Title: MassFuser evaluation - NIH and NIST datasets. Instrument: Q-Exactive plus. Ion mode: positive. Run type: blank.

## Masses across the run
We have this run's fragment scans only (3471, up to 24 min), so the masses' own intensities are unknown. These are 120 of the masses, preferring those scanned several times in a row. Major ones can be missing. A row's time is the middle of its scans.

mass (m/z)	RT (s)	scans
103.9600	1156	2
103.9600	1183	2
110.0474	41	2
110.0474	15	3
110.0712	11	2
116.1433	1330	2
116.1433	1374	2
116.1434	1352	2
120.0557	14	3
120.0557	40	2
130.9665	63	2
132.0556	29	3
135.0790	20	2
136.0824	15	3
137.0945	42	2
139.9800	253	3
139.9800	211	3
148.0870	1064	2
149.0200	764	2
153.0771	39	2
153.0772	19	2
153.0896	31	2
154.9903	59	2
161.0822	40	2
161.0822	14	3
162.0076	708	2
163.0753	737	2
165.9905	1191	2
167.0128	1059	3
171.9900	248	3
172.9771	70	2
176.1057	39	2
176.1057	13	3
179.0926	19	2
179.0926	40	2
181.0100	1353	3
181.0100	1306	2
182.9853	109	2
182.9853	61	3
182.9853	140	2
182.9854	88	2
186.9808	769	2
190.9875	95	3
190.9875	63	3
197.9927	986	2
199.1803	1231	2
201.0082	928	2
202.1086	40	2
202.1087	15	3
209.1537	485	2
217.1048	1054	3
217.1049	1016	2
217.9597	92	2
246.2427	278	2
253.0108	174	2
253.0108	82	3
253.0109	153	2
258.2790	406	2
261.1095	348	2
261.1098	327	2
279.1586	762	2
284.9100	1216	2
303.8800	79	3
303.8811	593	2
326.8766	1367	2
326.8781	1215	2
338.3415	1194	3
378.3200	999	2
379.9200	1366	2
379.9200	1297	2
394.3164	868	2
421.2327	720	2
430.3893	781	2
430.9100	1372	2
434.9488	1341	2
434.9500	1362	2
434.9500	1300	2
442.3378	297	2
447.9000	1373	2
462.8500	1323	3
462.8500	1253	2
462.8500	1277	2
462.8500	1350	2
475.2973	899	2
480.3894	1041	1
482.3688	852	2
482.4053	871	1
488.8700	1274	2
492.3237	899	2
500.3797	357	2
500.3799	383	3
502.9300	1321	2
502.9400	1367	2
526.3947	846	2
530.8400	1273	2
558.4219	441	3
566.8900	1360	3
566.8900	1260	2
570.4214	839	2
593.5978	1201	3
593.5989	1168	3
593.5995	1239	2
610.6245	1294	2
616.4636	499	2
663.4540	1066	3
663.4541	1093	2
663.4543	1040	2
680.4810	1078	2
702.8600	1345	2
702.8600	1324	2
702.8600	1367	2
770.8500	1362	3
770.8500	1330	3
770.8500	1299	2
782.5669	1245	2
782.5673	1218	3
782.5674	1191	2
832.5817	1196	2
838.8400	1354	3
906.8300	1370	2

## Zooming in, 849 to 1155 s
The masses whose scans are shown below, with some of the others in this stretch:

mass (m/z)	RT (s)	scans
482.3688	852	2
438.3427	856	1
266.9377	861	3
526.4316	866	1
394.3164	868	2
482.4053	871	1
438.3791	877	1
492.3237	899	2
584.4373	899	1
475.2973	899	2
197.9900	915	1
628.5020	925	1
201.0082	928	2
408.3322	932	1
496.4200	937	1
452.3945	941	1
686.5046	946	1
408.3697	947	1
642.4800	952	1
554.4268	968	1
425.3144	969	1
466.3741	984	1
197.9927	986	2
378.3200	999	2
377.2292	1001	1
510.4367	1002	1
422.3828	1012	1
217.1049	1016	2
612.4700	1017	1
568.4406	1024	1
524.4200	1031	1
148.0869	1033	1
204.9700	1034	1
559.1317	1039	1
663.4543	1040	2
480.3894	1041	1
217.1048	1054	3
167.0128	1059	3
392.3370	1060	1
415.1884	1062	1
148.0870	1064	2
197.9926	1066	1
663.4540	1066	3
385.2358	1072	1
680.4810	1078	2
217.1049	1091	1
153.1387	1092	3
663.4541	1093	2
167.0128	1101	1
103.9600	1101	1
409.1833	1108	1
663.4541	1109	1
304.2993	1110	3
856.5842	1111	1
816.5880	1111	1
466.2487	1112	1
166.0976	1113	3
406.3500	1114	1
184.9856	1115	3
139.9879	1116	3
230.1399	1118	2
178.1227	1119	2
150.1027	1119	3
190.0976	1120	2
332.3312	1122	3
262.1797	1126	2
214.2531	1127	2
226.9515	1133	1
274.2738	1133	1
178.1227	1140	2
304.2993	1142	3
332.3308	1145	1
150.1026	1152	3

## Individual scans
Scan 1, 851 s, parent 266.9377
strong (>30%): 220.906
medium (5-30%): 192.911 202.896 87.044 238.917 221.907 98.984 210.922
Likely inorganic or metal-containing ion. (p = 0.80)

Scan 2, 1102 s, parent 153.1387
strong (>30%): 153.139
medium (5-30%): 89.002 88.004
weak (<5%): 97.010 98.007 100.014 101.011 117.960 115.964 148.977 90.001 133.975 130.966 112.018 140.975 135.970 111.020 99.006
Tentative composition C9H17N2+. Another ion of the same compound would help confirm this.

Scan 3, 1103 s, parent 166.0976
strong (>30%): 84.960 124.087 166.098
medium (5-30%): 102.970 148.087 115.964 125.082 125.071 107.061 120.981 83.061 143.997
Tentative composition C8H12N3O+. Much of the strong signal is not assigned to this ion.

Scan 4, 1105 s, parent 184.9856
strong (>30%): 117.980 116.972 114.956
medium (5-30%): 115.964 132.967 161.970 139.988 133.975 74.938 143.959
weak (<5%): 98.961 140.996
Likely inorganic or metal-containing ion. (p = 0.80)

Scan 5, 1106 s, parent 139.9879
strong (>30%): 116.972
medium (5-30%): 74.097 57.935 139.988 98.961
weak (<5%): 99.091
Likely nickel adduct ion: NiC4H6N2+. (p = 0.60)

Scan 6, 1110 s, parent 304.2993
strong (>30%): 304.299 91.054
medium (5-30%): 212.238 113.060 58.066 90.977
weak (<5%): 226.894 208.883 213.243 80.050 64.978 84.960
[M]+ of C21H38N: Benzododecinium, CCCCCCCCCCCC[N+](C)(C)Cc1ccccc1, or an isomer much like it. (p = 0.98). Class: Benzene and substituted derivatives.
Peak formulas, by exact mass: 58.066 = C3H8N+ | 80.050 = C5H6N+ | 91.054 = C7H7+ | 212.238 = C14H30N+ | 304.299 = C21H38N+ precursor

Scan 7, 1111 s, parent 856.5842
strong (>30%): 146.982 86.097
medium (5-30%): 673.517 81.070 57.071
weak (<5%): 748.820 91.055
Probably PC 40:6, C48H84NO8P, as [M+Na]+. (p = 0.89).
Peak formulas, by exact mass: 57.071 = C4H9+ | 81.070 = C6H9+ | 86.097 = C5H12N+ | 91.055 = C7H7+ | 146.982 = C2H5NaO4P+

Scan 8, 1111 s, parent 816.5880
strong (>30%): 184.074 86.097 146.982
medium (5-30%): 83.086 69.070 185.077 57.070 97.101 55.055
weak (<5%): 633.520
Formula: undetermined. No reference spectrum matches.

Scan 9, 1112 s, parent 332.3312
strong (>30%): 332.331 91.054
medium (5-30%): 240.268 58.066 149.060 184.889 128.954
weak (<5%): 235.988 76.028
[M]+ of C23H42N: Benzyl-dimethyl-tetradecylammonium, CCCCCCCCCCCCCC[N+](C)(C)Cc1ccccc1, or an isomer much like it. (p = 0.94).
Peak formulas, by exact mass: 58.066 = C3H8N+ | 91.054 = C7H7+ | 240.268 = C16H34N+ | 332.331 = C23H42N+ precursor

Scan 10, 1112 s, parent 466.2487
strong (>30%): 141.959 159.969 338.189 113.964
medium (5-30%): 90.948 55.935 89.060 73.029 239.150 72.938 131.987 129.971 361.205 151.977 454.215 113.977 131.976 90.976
Formula: undetermined. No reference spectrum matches.

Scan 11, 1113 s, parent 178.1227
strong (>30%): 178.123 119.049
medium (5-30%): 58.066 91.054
Ion formula C11H16NO+; adduct and structure open. (p = 1.00). Class: Benzene and substituted derivatives.
Structure candidates for C11H16NO [M]+, most likely first: (3-formylphenyl)methyl-trimethylazanium, C[N+](C)(C)Cc1cccc(C=O)c1 (0.34) | (2-formylphenyl)methyl-trimethylazanium, C[N+](C)(C)Cc1ccccc1C=O (0.27) | trimethyl(phenacyl)azanium, C[N+](C)(C)CC(=O)c1ccccc1 (0.16) | (4-formylphenyl)methyl-trimethylazanium, C[N+](C)(C)Cc1ccc(C=O)cc1 (0.04) | not listed (0.19)
Peak formulas, by exact mass: 58.066 = C3H8N+ | 91.054 = C7H7+ | 119.049 = C8H7O+ | 178.123 = C11H16NO+ precursor

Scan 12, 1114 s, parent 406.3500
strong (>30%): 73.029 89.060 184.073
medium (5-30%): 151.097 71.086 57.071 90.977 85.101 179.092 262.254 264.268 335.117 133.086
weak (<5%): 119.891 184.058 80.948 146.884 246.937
Formula: undetermined. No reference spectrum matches.

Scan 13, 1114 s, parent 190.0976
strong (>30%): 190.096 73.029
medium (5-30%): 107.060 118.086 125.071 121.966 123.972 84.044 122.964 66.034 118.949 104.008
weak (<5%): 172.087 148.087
Ion formula C10H12N3O+; adduct and structure open. (p = 0.99).
Structure candidates for C10H11N3O [M+H]+, most likely first: Cc1cc(C)n2c(=O)cc(C)nc2n1 (in silico) (0.12) | not listed (0.88)
Peak formulas, by exact mass: 66.034 = C4H4N+ | 84.044 = C4H6NO+ | 107.060 = C6H7N2+ | 125.071 = C6H9N2O+ | 148.087 = C8H10N3+ | 172.087 = C10H10N3+ | 190.096 = C10H12N3O+ precursor

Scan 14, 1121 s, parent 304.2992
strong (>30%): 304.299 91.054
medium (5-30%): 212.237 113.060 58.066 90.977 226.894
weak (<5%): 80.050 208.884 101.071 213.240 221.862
[M]+ of C21H38N: Benzododecinium, CCCCCCCCCCCC[N+](C)(C)Cc1ccccc1, or an isomer much like it. (p = 0.98). Class: Benzene and substituted derivatives.
Peak formulas, by exact mass: 58.066 = C3H8N+ | 80.050 = C5H6N+ | 91.054 = C7H7+ | 212.237 = C14H30N+ | 304.299 = C21H38N+ precursor

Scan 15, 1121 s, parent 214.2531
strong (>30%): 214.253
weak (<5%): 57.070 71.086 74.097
Likely formula C14H31N ([M+H]+, ion C14H32N+). (p = 0.91).
Structure candidates for C14H31N [M+H]+, most likely first: N-butyl-8-methylnonan-1-amine, CCCCNCCCCCCCC(C)C (0.28) | not listed (0.72)
Peak formulas, by exact mass: 57.070 = C4H9+ | 71.086 = C5H11+ | 74.097 = C4H12N+ | 214.253 = C14H32N+ precursor

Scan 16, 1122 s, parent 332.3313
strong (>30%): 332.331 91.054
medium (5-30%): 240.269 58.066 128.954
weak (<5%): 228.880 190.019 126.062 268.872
[M]+ of C23H42N: Benzyl-dimethyl-tetradecylammonium, CCCCCCCCCCCCCC[N+](C)(C)Cc1ccccc1, or an isomer much like it. (p = 0.94). Class: Benzene and substituted derivatives.
Peak formulas, by exact mass: 58.066 = C3H8N+ | 91.054 = C7H7+ | 240.269 = C16H34N+ | 332.331 = C23H42N+ precursor

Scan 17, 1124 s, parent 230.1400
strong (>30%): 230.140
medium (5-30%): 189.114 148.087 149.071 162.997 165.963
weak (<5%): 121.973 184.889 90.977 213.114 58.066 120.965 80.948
Ion formula C12H16N5+; adduct and structure open. (p = 0.94).
Peak formulas, by exact mass: 58.066 = C3H8N+ | 148.087 = C8H10N3+ | 189.114 = C10H13N4+ | 213.114 = C12H13N4+ | 230.140 = C12H16N5+ precursor

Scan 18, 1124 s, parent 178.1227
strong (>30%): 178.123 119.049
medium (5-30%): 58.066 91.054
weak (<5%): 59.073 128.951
Ion formula C11H16NO+; adduct and structure open. (p = 1.00).
Structure candidates for C11H16NO [M]+, most likely first: (3-formylphenyl)methyl-trimethylazanium, C[N+](C)(C)Cc1cccc(C=O)c1 (0.34) | (2-formylphenyl)methyl-trimethylazanium, C[N+](C)(C)Cc1ccccc1C=O (0.27) | trimethyl(phenacyl)azanium, C[N+](C)(C)CC(=O)c1ccccc1 (0.16) | (4-formylphenyl)methyl-trimethylazanium, C[N+](C)(C)Cc1ccc(C=O)cc1 (0.04) | not listed (0.19)
Peak formulas, by exact mass: 58.066 = C3H8N+ | 91.054 = C7H7+ | 119.049 = C8H7O+ | 178.123 = C11H16NO+ precursor

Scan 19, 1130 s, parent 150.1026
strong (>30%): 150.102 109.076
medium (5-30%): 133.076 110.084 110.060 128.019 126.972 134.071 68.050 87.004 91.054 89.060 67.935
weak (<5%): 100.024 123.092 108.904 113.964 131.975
Ion formula C8H12N3+; adduct and structure open. (p = 1.00).
Peak formulas, by exact mass: 68.050 = C4H6N+ | 91.054 = C7H7+ | 109.076 = C6H9N2+ | 123.092 = C7H11N2+ | 133.076 = C8H9N2+ | 134.071 = C7H8N3+ | 150.102 = C8H12N3+ precursor

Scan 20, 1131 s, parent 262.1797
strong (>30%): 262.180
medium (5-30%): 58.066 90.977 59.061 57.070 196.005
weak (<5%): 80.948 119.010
Ion formula C16H24NO2+; adduct and structure open. (p = 0.99).
Peak formulas, by exact mass: 57.070 = C4H9+ | 58.066 = C3H8N+ | 262.180 = C16H24NO2+ precursor

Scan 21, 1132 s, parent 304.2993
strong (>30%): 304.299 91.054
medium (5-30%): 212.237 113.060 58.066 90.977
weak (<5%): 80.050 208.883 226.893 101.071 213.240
[M]+ of C21H38N: Benzododecinium, CCCCCCCCCCCC[N+](C)(C)Cc1ccccc1, or an isomer much like it. (p = 0.99). Class: Benzene and substituted derivatives.
Peak formulas, by exact mass: 58.066 = C3H8N+ | 80.050 = C5H6N+ | 91.054 = C7H7+ | 212.237 = C14H30N+ | 304.299 = C21H38N+ precursor

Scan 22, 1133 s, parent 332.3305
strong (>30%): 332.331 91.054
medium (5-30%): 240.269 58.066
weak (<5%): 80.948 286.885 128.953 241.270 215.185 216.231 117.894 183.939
[M]+ of C23H42N: Benzyl-dimethyl-tetradecylammonium, CCCCCCCCCCCCCC[N+](C)(C)Cc1ccccc1, or an isomer much like it. (p = 0.95). Class: Benzene and substituted derivatives.
Peak formulas, by exact mass: 58.066 = C3H8N+ | 91.054 = C7H7+ | 240.269 = C16H34N+ | 332.331 = C23H42N+ precursor

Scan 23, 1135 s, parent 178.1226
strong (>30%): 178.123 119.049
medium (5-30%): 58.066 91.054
Ion formula C11H16NO+; adduct and structure open. (p = 1.00). Class: Benzene and substituted derivatives.
Structure candidates for C11H16NO [M]+, most likely first: (3-formylphenyl)methyl-trimethylazanium, C[N+](C)(C)Cc1cccc(C=O)c1 (0.34) | (2-formylphenyl)methyl-trimethylazanium, C[N+](C)(C)Cc1ccccc1C=O (0.27) | trimethyl(phenacyl)azanium, C[N+](C)(C)CC(=O)c1ccccc1 (0.16) | (4-formylphenyl)methyl-trimethylazanium, C[N+](C)(C)Cc1ccc(C=O)cc1 (0.04) | not listed (0.19)
Peak formulas, by exact mass: 58.066 = C3H8N+ | 91.054 = C7H7+ | 119.049 = C8H7O+ | 178.123 = C11H16NO+ precursor

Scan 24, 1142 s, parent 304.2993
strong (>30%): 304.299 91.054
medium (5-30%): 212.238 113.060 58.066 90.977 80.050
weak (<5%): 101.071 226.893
[M]+ of C21H38N: Benzododecinium, CCCCCCCCCCCC[N+](C)(C)Cc1ccccc1, or an isomer much like it. (p = 0.99). Class: Benzene and substituted derivatives.
Peak formulas, by exact mass: 58.066 = C3H8N+ | 80.050 = C5H6N+ | 91.054 = C7H7+ | 212.238 = C14H30N+ | 304.299 = C21H38N+ precursor

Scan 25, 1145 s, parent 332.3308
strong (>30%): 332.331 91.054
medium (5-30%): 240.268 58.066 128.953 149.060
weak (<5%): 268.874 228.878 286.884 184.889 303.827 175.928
[M]+ of C23H42N: Benzyl-dimethyl-tetradecylammonium, CCCCCCCCCCCCCC[N+](C)(C)Cc1ccccc1, or an isomer much like it. (p = 0.93).
Peak formulas, by exact mass: 58.066 = C3H8N+ | 91.054 = C7H7+ | 240.268 = C16H34N+ | 332.331 = C23H42N+ precursor

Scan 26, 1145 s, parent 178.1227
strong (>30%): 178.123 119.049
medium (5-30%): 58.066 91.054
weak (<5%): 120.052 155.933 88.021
Ion formula C11H16NO+; adduct and structure open. (p = 1.00). Class: Benzene and substituted derivatives.
Structure candidates for C11H16NO [M]+, most likely first: (3-formylphenyl)methyl-trimethylazanium, C[N+](C)(C)Cc1cccc(C=O)c1 (0.34) | (2-formylphenyl)methyl-trimethylazanium, C[N+](C)(C)Cc1ccccc1C=O (0.27) | trimethyl(phenacyl)azanium, C[N+](C)(C)CC(=O)c1ccccc1 (0.16) | (4-formylphenyl)methyl-trimethylazanium, C[N+](C)(C)Cc1ccc(C=O)cc1 (0.04) | not listed (0.19)
Peak formulas, by exact mass: 58.066 = C3H8N+ | 91.054 = C7H7+ | 119.049 = C8H7O+ | 178.123 = C11H16NO+ precursor

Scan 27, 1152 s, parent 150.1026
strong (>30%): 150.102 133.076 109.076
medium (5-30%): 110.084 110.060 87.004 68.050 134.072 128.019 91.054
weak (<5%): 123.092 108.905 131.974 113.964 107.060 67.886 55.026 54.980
Ion formula C8H12N3+; adduct and structure open. (p = 1.00).
Peak formulas, by exact mass: 68.050 = C4H6N+ | 91.054 = C7H7+ | 107.060 = C6H7N2+ | 109.076 = C6H9N2+ | 123.092 = C7H11N2+ | 133.076 = C8H9N2+ | 134.072 = C7H8N3+ | 150.102 = C8H12N3+ precursor

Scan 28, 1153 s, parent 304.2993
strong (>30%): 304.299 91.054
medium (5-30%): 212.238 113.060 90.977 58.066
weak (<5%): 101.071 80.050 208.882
[M]+ of C21H38N: Benzododecinium, CCCCCCCCCCCC[N+](C)(C)Cc1ccccc1, or an isomer much like it. (p = 0.99).
Peak formulas, by exact mass: 58.066 = C3H8N+ | 80.050 = C5H6N+ | 91.054 = C7H7+ | 212.238 = C14H30N+ | 304.299 = C21H38N+ precursor

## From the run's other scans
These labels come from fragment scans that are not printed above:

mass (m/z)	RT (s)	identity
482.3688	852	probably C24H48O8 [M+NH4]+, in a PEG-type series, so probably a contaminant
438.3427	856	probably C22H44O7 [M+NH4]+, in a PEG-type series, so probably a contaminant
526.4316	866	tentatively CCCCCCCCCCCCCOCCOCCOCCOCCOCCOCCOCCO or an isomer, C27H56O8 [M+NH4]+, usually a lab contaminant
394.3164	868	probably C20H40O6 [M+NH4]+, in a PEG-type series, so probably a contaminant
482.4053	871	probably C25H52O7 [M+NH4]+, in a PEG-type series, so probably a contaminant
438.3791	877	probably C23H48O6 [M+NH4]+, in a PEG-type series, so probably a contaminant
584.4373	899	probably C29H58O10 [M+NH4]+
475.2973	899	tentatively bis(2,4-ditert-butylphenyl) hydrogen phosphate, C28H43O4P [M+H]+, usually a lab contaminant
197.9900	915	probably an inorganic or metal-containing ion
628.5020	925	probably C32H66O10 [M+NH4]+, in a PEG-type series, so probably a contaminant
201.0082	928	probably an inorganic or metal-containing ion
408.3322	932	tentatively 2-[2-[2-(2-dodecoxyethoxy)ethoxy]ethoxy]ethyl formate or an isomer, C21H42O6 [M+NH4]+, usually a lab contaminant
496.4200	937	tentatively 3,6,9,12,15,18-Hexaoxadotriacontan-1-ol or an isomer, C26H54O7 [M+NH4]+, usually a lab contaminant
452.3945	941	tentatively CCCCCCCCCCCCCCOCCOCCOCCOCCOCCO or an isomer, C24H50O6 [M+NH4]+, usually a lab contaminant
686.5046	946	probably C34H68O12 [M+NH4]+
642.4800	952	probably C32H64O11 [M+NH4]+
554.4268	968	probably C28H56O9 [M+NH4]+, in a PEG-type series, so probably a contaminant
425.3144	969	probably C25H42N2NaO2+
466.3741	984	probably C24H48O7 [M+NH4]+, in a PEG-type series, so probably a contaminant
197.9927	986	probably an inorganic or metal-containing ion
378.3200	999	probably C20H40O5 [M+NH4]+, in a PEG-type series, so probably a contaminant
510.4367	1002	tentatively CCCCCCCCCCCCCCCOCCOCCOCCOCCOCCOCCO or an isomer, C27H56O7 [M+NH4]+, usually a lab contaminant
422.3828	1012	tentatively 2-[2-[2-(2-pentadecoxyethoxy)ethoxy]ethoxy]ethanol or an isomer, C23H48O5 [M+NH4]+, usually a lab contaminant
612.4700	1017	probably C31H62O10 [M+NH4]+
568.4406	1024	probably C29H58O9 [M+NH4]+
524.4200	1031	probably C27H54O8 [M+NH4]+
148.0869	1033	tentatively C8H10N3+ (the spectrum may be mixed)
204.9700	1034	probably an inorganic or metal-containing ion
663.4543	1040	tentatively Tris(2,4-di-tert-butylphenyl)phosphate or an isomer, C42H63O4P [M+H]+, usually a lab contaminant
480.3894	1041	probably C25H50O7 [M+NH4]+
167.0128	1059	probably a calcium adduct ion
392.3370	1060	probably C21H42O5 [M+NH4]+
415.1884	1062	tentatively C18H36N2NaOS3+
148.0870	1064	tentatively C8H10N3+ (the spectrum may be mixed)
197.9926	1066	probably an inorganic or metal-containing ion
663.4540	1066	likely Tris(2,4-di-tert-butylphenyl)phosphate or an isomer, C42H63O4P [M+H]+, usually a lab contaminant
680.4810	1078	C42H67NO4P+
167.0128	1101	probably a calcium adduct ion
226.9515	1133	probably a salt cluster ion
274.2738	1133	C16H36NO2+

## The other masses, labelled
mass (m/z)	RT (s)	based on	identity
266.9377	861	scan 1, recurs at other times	probably an inorganic or metal-containing ion (perhaps background, or a peak's tail)
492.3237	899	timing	probably [M+NH4]+ of the molecule that gives 475.2973 (C28H43O4P), usually a lab contaminant
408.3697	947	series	likely an ethoxylated polymer, in a series with steps of C2H4O
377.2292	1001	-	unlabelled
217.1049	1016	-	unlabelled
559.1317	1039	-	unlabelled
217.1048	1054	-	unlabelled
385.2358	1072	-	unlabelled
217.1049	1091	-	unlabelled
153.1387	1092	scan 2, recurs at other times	tentatively C9H17N2+ (perhaps background, or a peak's tail)
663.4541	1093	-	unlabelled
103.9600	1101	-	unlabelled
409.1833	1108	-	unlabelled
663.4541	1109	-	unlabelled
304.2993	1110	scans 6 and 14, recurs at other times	Benzododecinium or an isomer, C21H38N [M]+, usually a lab contaminant (perhaps background, or a peak's tail)
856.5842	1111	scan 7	likely PC 40:6, C48H84NO8P [M+Na]+
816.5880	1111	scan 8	unlabelled
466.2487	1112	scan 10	unlabelled
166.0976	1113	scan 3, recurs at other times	tentatively C8H12N3O+ (the spectrum may be mixed) (perhaps background, or a peak's tail)
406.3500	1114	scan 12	unlabelled
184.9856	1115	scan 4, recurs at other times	probably an inorganic or metal-containing ion (perhaps background, or a peak's tail)
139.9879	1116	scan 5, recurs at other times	probably a nickel adduct ion (perhaps background, or a peak's tail)
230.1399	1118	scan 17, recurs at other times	C12H16N5+ (perhaps background, or a peak's tail)
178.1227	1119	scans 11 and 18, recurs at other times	C11H16NO+ (perhaps background, or a peak's tail)
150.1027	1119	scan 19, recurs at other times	C8H12N3+ (perhaps background, or a peak's tail)
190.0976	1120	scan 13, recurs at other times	C10H12N3O+ (perhaps background, or a peak's tail)
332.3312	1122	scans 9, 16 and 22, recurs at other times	Benzyl-dimethyl-tetradecylammonium or an isomer, C23H42N [M]+, usually a lab contaminant (perhaps background, or a peak's tail)
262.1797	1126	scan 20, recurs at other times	C16H24NO2+ (perhaps background, or a peak's tail)
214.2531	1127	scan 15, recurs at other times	probably C14H31N [M+H]+ (perhaps background, or a peak's tail)
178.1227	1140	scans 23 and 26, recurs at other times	C11H16NO+ (perhaps background, or a peak's tail)
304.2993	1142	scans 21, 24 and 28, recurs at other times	Benzododecinium or an isomer, C21H38N [M]+, usually a lab contaminant (perhaps background, or a peak's tail)
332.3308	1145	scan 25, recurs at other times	Benzyl-dimethyl-tetradecylammonium or an isomer, C23H42N [M]+, usually a lab contaminant (perhaps background, or a peak's tail)
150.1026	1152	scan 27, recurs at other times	C8H12N3+ (perhaps background, or a peak's tail)

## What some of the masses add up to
- At 899 s, 2 masses probably come from one molecule, tentatively bis(2,4-ditert-butylphenyl) hydrogen phosphate (C28H43O4P), usually a lab contaminant: 475.2973 [M+H]+ and 492.3237 [M+NH4]+.